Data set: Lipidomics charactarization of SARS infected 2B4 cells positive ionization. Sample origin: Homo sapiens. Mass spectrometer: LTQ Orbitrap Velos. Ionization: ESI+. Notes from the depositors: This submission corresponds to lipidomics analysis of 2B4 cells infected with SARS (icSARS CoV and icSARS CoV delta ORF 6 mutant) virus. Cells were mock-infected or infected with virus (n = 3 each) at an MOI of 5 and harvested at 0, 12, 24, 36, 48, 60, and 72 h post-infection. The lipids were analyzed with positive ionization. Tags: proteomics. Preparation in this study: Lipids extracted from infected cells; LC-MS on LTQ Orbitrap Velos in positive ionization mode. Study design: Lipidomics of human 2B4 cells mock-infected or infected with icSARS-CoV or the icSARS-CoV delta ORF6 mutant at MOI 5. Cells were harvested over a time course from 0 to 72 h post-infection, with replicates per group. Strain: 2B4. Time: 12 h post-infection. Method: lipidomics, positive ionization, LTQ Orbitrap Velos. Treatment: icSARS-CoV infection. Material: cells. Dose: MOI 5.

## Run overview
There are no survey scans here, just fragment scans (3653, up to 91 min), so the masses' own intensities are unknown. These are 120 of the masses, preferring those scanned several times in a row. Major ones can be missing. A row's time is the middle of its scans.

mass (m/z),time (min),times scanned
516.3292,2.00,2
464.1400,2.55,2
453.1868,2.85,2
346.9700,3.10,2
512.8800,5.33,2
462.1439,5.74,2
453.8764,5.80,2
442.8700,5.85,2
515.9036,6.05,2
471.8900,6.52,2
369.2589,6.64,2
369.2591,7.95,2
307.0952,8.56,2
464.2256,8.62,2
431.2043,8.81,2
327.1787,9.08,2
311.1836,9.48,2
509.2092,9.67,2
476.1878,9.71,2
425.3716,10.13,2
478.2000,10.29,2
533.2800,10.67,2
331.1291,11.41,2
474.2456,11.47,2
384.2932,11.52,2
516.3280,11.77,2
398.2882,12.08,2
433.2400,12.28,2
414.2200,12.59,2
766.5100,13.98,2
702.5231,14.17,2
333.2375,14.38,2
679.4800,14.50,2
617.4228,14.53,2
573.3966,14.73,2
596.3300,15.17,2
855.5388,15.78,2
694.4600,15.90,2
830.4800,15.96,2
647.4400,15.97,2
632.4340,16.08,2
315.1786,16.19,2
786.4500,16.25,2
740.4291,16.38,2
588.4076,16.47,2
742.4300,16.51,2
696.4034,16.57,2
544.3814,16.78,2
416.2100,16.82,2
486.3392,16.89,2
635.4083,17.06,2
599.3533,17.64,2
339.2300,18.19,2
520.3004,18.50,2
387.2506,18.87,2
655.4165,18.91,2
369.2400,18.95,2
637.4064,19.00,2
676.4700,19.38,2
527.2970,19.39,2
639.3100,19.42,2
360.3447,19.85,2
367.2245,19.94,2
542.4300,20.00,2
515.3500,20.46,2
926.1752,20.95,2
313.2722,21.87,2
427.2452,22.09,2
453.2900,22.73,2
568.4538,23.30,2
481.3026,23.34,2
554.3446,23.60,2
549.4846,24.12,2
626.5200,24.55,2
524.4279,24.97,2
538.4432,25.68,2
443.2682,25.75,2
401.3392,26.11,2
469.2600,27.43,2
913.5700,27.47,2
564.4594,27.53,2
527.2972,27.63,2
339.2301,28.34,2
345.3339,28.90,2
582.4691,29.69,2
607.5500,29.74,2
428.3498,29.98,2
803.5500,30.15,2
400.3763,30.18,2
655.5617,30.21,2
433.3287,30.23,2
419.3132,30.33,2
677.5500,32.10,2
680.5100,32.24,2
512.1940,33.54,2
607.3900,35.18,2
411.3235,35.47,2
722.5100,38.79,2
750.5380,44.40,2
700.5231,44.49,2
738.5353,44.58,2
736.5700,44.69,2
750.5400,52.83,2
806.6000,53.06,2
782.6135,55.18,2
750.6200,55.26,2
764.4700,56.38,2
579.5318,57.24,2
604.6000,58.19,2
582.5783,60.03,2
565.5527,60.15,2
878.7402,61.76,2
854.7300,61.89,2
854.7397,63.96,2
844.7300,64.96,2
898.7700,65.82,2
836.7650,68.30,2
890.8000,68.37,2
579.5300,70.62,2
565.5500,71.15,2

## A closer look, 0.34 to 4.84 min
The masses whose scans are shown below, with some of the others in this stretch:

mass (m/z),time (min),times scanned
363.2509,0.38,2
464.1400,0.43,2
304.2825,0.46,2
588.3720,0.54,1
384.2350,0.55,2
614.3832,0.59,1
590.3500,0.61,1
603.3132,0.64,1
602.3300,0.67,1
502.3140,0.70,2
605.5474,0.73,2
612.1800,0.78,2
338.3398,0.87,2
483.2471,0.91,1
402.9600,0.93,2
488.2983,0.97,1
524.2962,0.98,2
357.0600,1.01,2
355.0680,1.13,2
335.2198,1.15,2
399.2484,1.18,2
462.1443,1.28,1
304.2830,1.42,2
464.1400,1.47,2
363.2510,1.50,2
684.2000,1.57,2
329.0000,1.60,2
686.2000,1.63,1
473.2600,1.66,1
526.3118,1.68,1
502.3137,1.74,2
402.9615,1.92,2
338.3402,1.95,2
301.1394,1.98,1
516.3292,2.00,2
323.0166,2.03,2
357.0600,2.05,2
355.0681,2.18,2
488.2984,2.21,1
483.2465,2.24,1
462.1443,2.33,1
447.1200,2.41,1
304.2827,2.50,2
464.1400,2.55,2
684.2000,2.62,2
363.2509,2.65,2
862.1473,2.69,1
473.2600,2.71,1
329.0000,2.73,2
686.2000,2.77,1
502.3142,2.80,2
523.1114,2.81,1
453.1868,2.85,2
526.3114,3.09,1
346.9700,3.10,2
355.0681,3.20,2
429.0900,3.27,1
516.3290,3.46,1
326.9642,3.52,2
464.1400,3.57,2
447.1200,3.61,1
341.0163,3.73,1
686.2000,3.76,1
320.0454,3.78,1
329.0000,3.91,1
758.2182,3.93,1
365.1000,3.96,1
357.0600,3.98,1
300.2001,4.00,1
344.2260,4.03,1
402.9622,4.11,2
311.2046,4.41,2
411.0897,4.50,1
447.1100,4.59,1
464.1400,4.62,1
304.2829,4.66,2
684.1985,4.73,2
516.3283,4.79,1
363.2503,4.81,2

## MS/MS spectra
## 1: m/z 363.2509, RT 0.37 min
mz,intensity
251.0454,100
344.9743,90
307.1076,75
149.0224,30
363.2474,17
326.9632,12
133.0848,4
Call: Tentative composition C22H35O4+. Much of the strong signal is not assigned to this ion.

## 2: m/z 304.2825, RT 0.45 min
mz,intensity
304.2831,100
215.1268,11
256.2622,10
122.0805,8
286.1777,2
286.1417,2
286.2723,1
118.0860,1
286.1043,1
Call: Tentative composition C17H38NO3+.
Annotated peaks:
118.0860 C5H12NO2+
122.0805 C4H12NO3+
256.2622 C16H34NO+ (CH4O2 lost)
286.2723 C17H36NO2+ (H2O lost)
304.2831 C17H38NO3+ precursor

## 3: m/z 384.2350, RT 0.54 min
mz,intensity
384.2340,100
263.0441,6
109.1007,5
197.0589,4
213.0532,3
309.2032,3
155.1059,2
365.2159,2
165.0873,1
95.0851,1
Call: Mass differences fit C2H5NO2 to 309.2032. By mass alone: 155.1059 C9H15O2+, 109.1007 C8H13+, 95.0851 C7H11+. No confident formula. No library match.

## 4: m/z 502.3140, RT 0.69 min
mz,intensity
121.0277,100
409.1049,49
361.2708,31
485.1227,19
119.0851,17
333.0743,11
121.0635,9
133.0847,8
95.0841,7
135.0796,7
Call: By mass alone: 135.0796 C9H11O+, 119.0851 C9H11+. No confident formula. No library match.

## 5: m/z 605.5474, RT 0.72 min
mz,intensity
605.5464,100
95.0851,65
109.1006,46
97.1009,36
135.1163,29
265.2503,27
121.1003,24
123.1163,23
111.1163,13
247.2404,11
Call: C39H73O4+; most likely C39H74O5 as [M+H-H2O]+. No structure assigned.
Annotated peaks:
95.0851 C7H11+
97.1009 C7H13+
109.1006 C8H13+
111.1163 C8H15+
121.1003 C9H13+
123.1163 C9H15+
135.1163 C10H15+
247.2404 C18H31+
265.2503 C18H33O+
605.5464 C39H73O4+ precursor

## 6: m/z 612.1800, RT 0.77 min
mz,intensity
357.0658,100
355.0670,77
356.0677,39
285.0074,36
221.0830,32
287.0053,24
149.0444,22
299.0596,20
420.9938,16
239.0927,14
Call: Reads as siloxane background ion. This scan alone may not settle the call.

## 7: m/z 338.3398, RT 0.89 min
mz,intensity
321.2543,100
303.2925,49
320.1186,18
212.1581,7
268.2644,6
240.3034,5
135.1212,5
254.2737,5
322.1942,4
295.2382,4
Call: Ion formula C22H44NO+; adduct and structure open. This scan alone may not settle the call. Much of the strong signal is not assigned to this ion.

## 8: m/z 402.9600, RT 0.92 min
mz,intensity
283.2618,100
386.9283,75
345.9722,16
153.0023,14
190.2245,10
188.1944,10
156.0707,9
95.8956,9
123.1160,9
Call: Reads as inorganic or metal-containing ion. This scan alone may not settle the call.

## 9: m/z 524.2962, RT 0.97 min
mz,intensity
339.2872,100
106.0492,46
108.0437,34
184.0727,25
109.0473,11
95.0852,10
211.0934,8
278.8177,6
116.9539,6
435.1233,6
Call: [M+H]+ of LPS 18:1, C24H46NO9P.
Annotated peaks:
95.0852 C7H11+
106.0492 C3H8NO3+
108.0437 C6H6NO+
184.0727 C5H15NO4P+
339.2872 C21H39O3+

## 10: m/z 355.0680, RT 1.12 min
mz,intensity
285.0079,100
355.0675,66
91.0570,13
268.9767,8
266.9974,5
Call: Reads as siloxane background ion.

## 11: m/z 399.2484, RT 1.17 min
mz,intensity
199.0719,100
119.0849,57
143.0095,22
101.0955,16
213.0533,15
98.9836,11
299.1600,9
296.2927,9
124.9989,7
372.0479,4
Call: [M+H]+ of C18H39O7P; best candidate, uncertain: Tri(butoxyethyl)phosphate, CCCCOCCOP(=O)(OCCOCCCC)OCCOCCCC.
Annotated peaks:
98.9836 H4O4P+
101.0955 C6H13O+
119.0849 C9H11+
124.9989 C2H6O4P+
143.0095 C2H8O5P+
199.0719 C6H16O5P+
299.1600 C12H28O6P+
Candidates for C18H39O7P [M+H]+, with the chance of each:
Tri(butoxyethyl)phosphate, CCCCOCCOP(=O)(OCCOCCCC)OCCOCCCC, p=0.61
tris[1-(2-methylpropoxy)ethyl] phosphate, CC(C)COC(C)OP(=O)(OC(C)OCC(C)C)OC(C)OCC(C)C, p=0.05
tris[2-(2-methylpropoxy)ethyl] phosphate, CC(C)COCCOP(=O)(OCCOCC(C)C)OCCOCC(C)C, p=0.03
not listed, p=0.31

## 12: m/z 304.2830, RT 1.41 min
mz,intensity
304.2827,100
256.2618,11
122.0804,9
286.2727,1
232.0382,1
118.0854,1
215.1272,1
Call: Tentatively N,N-bis(2-hydroxyethyl)tridecan-1-amine oxide, CCCCCCCCCCCCC[N+]([O-])(CCO)CCO or a related isomer (C17H37NO3, [M+H]+).
Annotated peaks:
118.0854 C5H12NO2+
122.0804 C4H12NO3+
256.2618 C16H34NO+ (CH4O2 lost)
286.2727 C17H36NO2+ (H2O lost)
304.2827 C17H38NO3+ precursor
Candidates for C17H37NO3 [M+H]+, with the chance of each:
N,N-bis(2-hydroxyethyl)tridecan-1-amine oxide, CCCCCCCCCCCCC[N+]([O-])(CCO)CCO, p=0.39
not listed, p=0.61

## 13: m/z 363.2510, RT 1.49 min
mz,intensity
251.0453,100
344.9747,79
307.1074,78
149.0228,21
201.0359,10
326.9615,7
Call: Tentative composition C22H35O4+. Much of the strong signal is not assigned to this ion.

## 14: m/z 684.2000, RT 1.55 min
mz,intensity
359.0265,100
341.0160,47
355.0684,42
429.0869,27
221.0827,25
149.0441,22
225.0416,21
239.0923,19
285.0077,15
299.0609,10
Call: Reads as siloxane background ion.

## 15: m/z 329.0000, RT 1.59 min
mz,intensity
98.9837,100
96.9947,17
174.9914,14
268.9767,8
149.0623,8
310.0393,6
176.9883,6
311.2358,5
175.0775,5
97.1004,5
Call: Tentatively sultiame, NS(=O)(=O)c1ccc(N2CCCCS2(=O)=O)cc1 or a related isomer (C10H14N2O4S2, [M+K]+).
Annotated peaks:
96.9947 CH5O3S+
97.1004 C7H13+
98.9837 C2H4KO2+
149.0623 C6H13O2S+
176.9883 C6H6KN2S+
Candidates for C10H14N2O4S2 [M+K]+, with the chance of each:
sultiame, NS(=O)(=O)c1ccc(N2CCCCS2(=O)=O)cc1, p=0.43
not listed, p=0.57

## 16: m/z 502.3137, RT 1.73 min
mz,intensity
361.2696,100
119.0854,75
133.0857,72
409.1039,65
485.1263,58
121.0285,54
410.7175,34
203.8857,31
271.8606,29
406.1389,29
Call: Tentative composition C29H44NO6+. This scan alone may not settle the call.

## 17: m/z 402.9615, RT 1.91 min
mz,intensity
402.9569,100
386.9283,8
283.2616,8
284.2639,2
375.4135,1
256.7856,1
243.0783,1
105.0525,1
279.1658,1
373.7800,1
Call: Reads as inorganic or metal-containing ion. This scan alone may not settle the call.

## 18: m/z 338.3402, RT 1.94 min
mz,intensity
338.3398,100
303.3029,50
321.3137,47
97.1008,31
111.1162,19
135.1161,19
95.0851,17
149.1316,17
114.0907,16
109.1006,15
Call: C22H44NO+; most likely C22H43NO as [M+H]+. No structure assigned. Class: Fatty Acyls.
Annotated peaks:
95.0851 C7H11+
97.1008 C7H13+
109.1006 C8H13+
111.1162 C8H15+
114.0907 C6H12NO+
135.1161 C10H15+
149.1316 C11H17+
303.3029 C22H39+ (H2O + NH3 lost)
321.3137 C22H41O+ (NH3 lost)
338.3398 C22H44NO+ precursor

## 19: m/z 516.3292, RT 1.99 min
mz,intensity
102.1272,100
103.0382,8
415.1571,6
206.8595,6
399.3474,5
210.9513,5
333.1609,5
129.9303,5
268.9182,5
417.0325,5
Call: By mass alone: 103.0382 C4H7O3+, 102.1272 C6H16N+. Tentative formulas, best first: C30H46NO6+, score 0.37. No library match.

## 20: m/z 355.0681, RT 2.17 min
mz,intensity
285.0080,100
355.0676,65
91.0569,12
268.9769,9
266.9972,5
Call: Reads as siloxane background ion.

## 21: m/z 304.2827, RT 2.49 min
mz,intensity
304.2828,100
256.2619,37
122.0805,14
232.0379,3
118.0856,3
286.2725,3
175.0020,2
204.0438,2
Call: Tentatively N,N-bis(2-hydroxyethyl)tridecan-1-amine oxide, CCCCCCCCCCCCC[N+]([O-])(CCO)CCO or a related isomer (C17H37NO3, [M+H]+).
Annotated peaks:
118.0856 C5H12NO2+
122.0805 C4H12NO3+
256.2619 C16H34NO+ (CH4O2 lost)
286.2725 C17H36NO2+ (H2O lost)
304.2828 C17H38NO3+ precursor

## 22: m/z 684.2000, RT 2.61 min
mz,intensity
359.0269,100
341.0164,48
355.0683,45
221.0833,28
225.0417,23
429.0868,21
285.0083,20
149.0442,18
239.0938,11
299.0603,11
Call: Reads as siloxane background ion.

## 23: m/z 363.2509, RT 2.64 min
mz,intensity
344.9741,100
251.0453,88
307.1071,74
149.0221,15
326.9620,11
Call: Tentative composition C22H35O4+. Much of the strong signal is not assigned to this ion.

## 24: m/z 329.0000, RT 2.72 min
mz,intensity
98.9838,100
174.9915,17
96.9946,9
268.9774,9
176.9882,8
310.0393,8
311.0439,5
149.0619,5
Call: Tentative composition C10H14KN2O4S2+.
Annotated peaks:
96.9946 CH5O3S+
98.9838 C2H4KO2+
149.0619 C6H13O2S+
176.9882 C6H6KN2S+
Candidates for C10H14N2O4S2 [M+K]+, with the chance of each:
sultiame, NS(=O)(=O)c1ccc(N2CCCCS2(=O)=O)cc1, p=0.43
not listed, p=0.57

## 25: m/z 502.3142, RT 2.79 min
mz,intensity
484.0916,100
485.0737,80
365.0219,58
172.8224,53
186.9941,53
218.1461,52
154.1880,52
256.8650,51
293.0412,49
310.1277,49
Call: Tentative composition C29H44NO6+. This scan alone may not settle the call.

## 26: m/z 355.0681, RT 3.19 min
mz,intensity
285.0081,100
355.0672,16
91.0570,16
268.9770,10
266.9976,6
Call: Reads as siloxane background ion.

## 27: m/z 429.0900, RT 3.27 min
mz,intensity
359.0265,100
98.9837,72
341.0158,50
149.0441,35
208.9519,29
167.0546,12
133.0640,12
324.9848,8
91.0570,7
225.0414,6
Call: Reads as siloxane background ion.

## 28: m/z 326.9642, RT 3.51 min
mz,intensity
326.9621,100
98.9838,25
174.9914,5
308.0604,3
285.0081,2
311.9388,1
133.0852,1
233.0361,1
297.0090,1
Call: No confident formula. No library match.

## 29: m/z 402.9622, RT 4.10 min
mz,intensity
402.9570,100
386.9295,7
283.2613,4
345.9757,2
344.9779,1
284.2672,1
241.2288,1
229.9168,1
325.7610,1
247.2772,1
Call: Reads as inorganic or metal-containing ion. This scan alone may not settle the call.

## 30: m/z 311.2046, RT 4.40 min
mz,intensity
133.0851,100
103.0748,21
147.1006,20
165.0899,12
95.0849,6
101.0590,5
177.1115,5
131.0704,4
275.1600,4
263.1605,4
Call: C14H31O7+; most likely C14H30O7 as [M+H]+. No structure assigned.
Annotated peaks:
95.0849 C7H11+
101.0590 C5H9O2+
103.0748 C5H11O2+
131.0704 C6H11O3+
133.0851 C6H13O3+
147.1006 C7H15O3+
165.0899 C10H13O2+
177.1115 C8H17O4+
Candidates for C14H30O7 [M+H]+, with the chance of each:
COCCOCCOCCOCCOCCOCCOC, p=0.24
OCCCOCCOCCOCCOCCOCCCO, p=0.06
CC(O)COC(C)COCCOCCOCCOCCO (in silico), p=0.03
CC(O)COCCOCCOCCOCCOCC(C)O (in silico), p=0.03
not listed, p=0.64

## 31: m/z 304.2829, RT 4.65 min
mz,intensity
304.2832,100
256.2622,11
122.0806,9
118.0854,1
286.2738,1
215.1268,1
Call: Tentatively N,N-bis(2-hydroxyethyl)tridecan-1-amine oxide, CCCCCCCCCCCCC[N+]([O-])(CCO)CCO or a related isomer (C17H37NO3, [M+H]+).
Annotated peaks:
118.0854 C5H12NO2+
122.0806 C4H12NO3+
256.2622 C16H34NO+ (CH4O2 lost)
286.2738 C17H36NO2+ (H2O lost)
304.2832 C17H38NO3+ precursor
Candidates for C17H37NO3 [M+H]+, with the chance of each:
N,N-bis(2-hydroxyethyl)tridecan-1-amine oxide, CCCCCCCCCCCCC[N+]([O-])(CCO)CCO, p=0.39
not listed, p=0.61

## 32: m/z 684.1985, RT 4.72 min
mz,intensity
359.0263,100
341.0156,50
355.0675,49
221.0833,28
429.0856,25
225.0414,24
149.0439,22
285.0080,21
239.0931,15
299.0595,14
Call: Reads as siloxane background ion.

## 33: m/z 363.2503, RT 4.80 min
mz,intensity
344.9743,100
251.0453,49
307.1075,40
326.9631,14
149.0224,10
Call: Tentative composition C22H35O4+. Much of the strong signal is not assigned to this ion.

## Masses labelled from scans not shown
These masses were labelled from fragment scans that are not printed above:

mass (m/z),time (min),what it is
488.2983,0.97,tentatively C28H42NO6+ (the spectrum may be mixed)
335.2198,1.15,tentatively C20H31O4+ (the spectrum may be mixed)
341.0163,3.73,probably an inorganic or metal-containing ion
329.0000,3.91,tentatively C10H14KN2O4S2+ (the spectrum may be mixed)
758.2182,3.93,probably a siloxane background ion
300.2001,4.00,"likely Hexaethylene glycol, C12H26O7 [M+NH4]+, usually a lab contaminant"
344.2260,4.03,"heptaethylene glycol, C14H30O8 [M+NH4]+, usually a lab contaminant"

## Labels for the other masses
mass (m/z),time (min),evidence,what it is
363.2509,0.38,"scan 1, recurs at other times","tentatively C22H35O4+ (the spectrum may be mixed) (perhaps background, or a peak's tail)"
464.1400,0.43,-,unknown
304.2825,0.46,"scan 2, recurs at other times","tentatively C17H38NO3+ (perhaps background, or a peak's tail)"
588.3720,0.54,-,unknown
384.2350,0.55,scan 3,unknown
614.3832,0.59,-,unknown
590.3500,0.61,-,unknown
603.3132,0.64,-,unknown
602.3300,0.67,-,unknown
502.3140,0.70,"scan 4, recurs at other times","unknown (perhaps background, or a peak's tail)"
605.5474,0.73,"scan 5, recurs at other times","probably C39H74O5 [M+H-H2O]+ (perhaps background, or a peak's tail)"
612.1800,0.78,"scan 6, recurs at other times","probably a siloxane background ion (perhaps background, or a peak's tail)"
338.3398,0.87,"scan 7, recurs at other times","probably C22H44NO+ (the spectrum may be mixed) (perhaps background, or a peak's tail)"
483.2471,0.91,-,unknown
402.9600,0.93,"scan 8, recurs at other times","probably an inorganic or metal-containing ion (perhaps background, or a peak's tail)"
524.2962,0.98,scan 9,"LPS 18:1, C24H46NO9P [M+H]+"
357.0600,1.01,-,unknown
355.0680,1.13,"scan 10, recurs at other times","probably a siloxane background ion (perhaps background, or a peak's tail)"
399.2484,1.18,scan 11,"tentatively Tri(butoxyethyl)phosphate, C18H39O7P [M+H]+, usually a lab contaminant"
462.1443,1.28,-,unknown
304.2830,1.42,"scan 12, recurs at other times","tentatively N,N-bis(2-hydroxyethyl)tridecan-1-amine oxide or an isomer, C17H37NO3 [M+H]+, usually a lab contaminant (perhaps background, or a peak's tail)"
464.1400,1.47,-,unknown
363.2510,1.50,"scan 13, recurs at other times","tentatively C22H35O4+ (the spectrum may be mixed) (perhaps background, or a peak's tail)"
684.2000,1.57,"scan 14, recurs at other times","probably a siloxane background ion (perhaps background, or a peak's tail)"
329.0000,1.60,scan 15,"tentatively sultiame or an isomer, C10H14N2O4S2 [M+K]+"
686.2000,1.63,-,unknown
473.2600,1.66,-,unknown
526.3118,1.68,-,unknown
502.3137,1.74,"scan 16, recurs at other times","tentatively C29H44NO6+ (perhaps background, or a peak's tail)"
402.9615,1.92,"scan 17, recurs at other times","probably an inorganic or metal-containing ion (perhaps background, or a peak's tail)"
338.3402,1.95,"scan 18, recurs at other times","probably C22H43NO [M+H]+ (perhaps background, or a peak's tail)"
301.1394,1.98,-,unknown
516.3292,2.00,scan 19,unknown
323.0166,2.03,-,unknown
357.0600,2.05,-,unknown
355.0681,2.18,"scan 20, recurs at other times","probably a siloxane background ion (perhaps background, or a peak's tail)"
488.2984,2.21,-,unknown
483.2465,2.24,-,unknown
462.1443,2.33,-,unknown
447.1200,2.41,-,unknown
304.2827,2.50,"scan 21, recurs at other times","tentatively N,N-bis(2-hydroxyethyl)tridecan-1-amine oxide or an isomer, C17H37NO3 [M+H]+, usually a lab contaminant (perhaps background, or a peak's tail)"
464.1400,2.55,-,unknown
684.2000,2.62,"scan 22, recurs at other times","probably a siloxane background ion (perhaps background, or a peak's tail)"
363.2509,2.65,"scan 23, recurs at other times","tentatively C22H35O4+ (the spectrum may be mixed) (perhaps background, or a peak's tail)"
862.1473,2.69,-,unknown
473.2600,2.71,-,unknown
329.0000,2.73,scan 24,tentatively C10H14KN2O4S2+
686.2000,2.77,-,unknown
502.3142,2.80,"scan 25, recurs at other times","tentatively C29H44NO6+ (perhaps background, or a peak's tail)"
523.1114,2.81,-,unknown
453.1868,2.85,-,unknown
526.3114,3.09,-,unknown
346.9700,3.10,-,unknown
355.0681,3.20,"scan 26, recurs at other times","probably a siloxane background ion (perhaps background, or a peak's tail)"
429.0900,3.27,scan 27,probably a siloxane background ion
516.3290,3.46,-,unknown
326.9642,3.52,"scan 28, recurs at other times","unknown (perhaps background, or a peak's tail)"
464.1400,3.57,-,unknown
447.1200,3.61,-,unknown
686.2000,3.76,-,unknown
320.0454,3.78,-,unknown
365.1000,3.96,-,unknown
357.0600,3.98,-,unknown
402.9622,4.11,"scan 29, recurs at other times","probably an inorganic or metal-containing ion (perhaps background, or a peak's tail)"
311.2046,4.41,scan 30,probably C14H30O7 [M+H]+
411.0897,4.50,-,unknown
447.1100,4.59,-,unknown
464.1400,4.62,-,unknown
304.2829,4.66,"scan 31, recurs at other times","tentatively N,N-bis(2-hydroxyethyl)tridecan-1-amine oxide or an isomer, C17H37NO3 [M+H]+, usually a lab contaminant (perhaps background, or a peak's tail)"
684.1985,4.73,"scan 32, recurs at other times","probably a siloxane background ion (perhaps background, or a peak's tail)"
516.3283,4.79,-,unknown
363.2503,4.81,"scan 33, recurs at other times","tentatively C22H35O4+ (the spectrum may be mixed) (perhaps background, or a peak's tail)"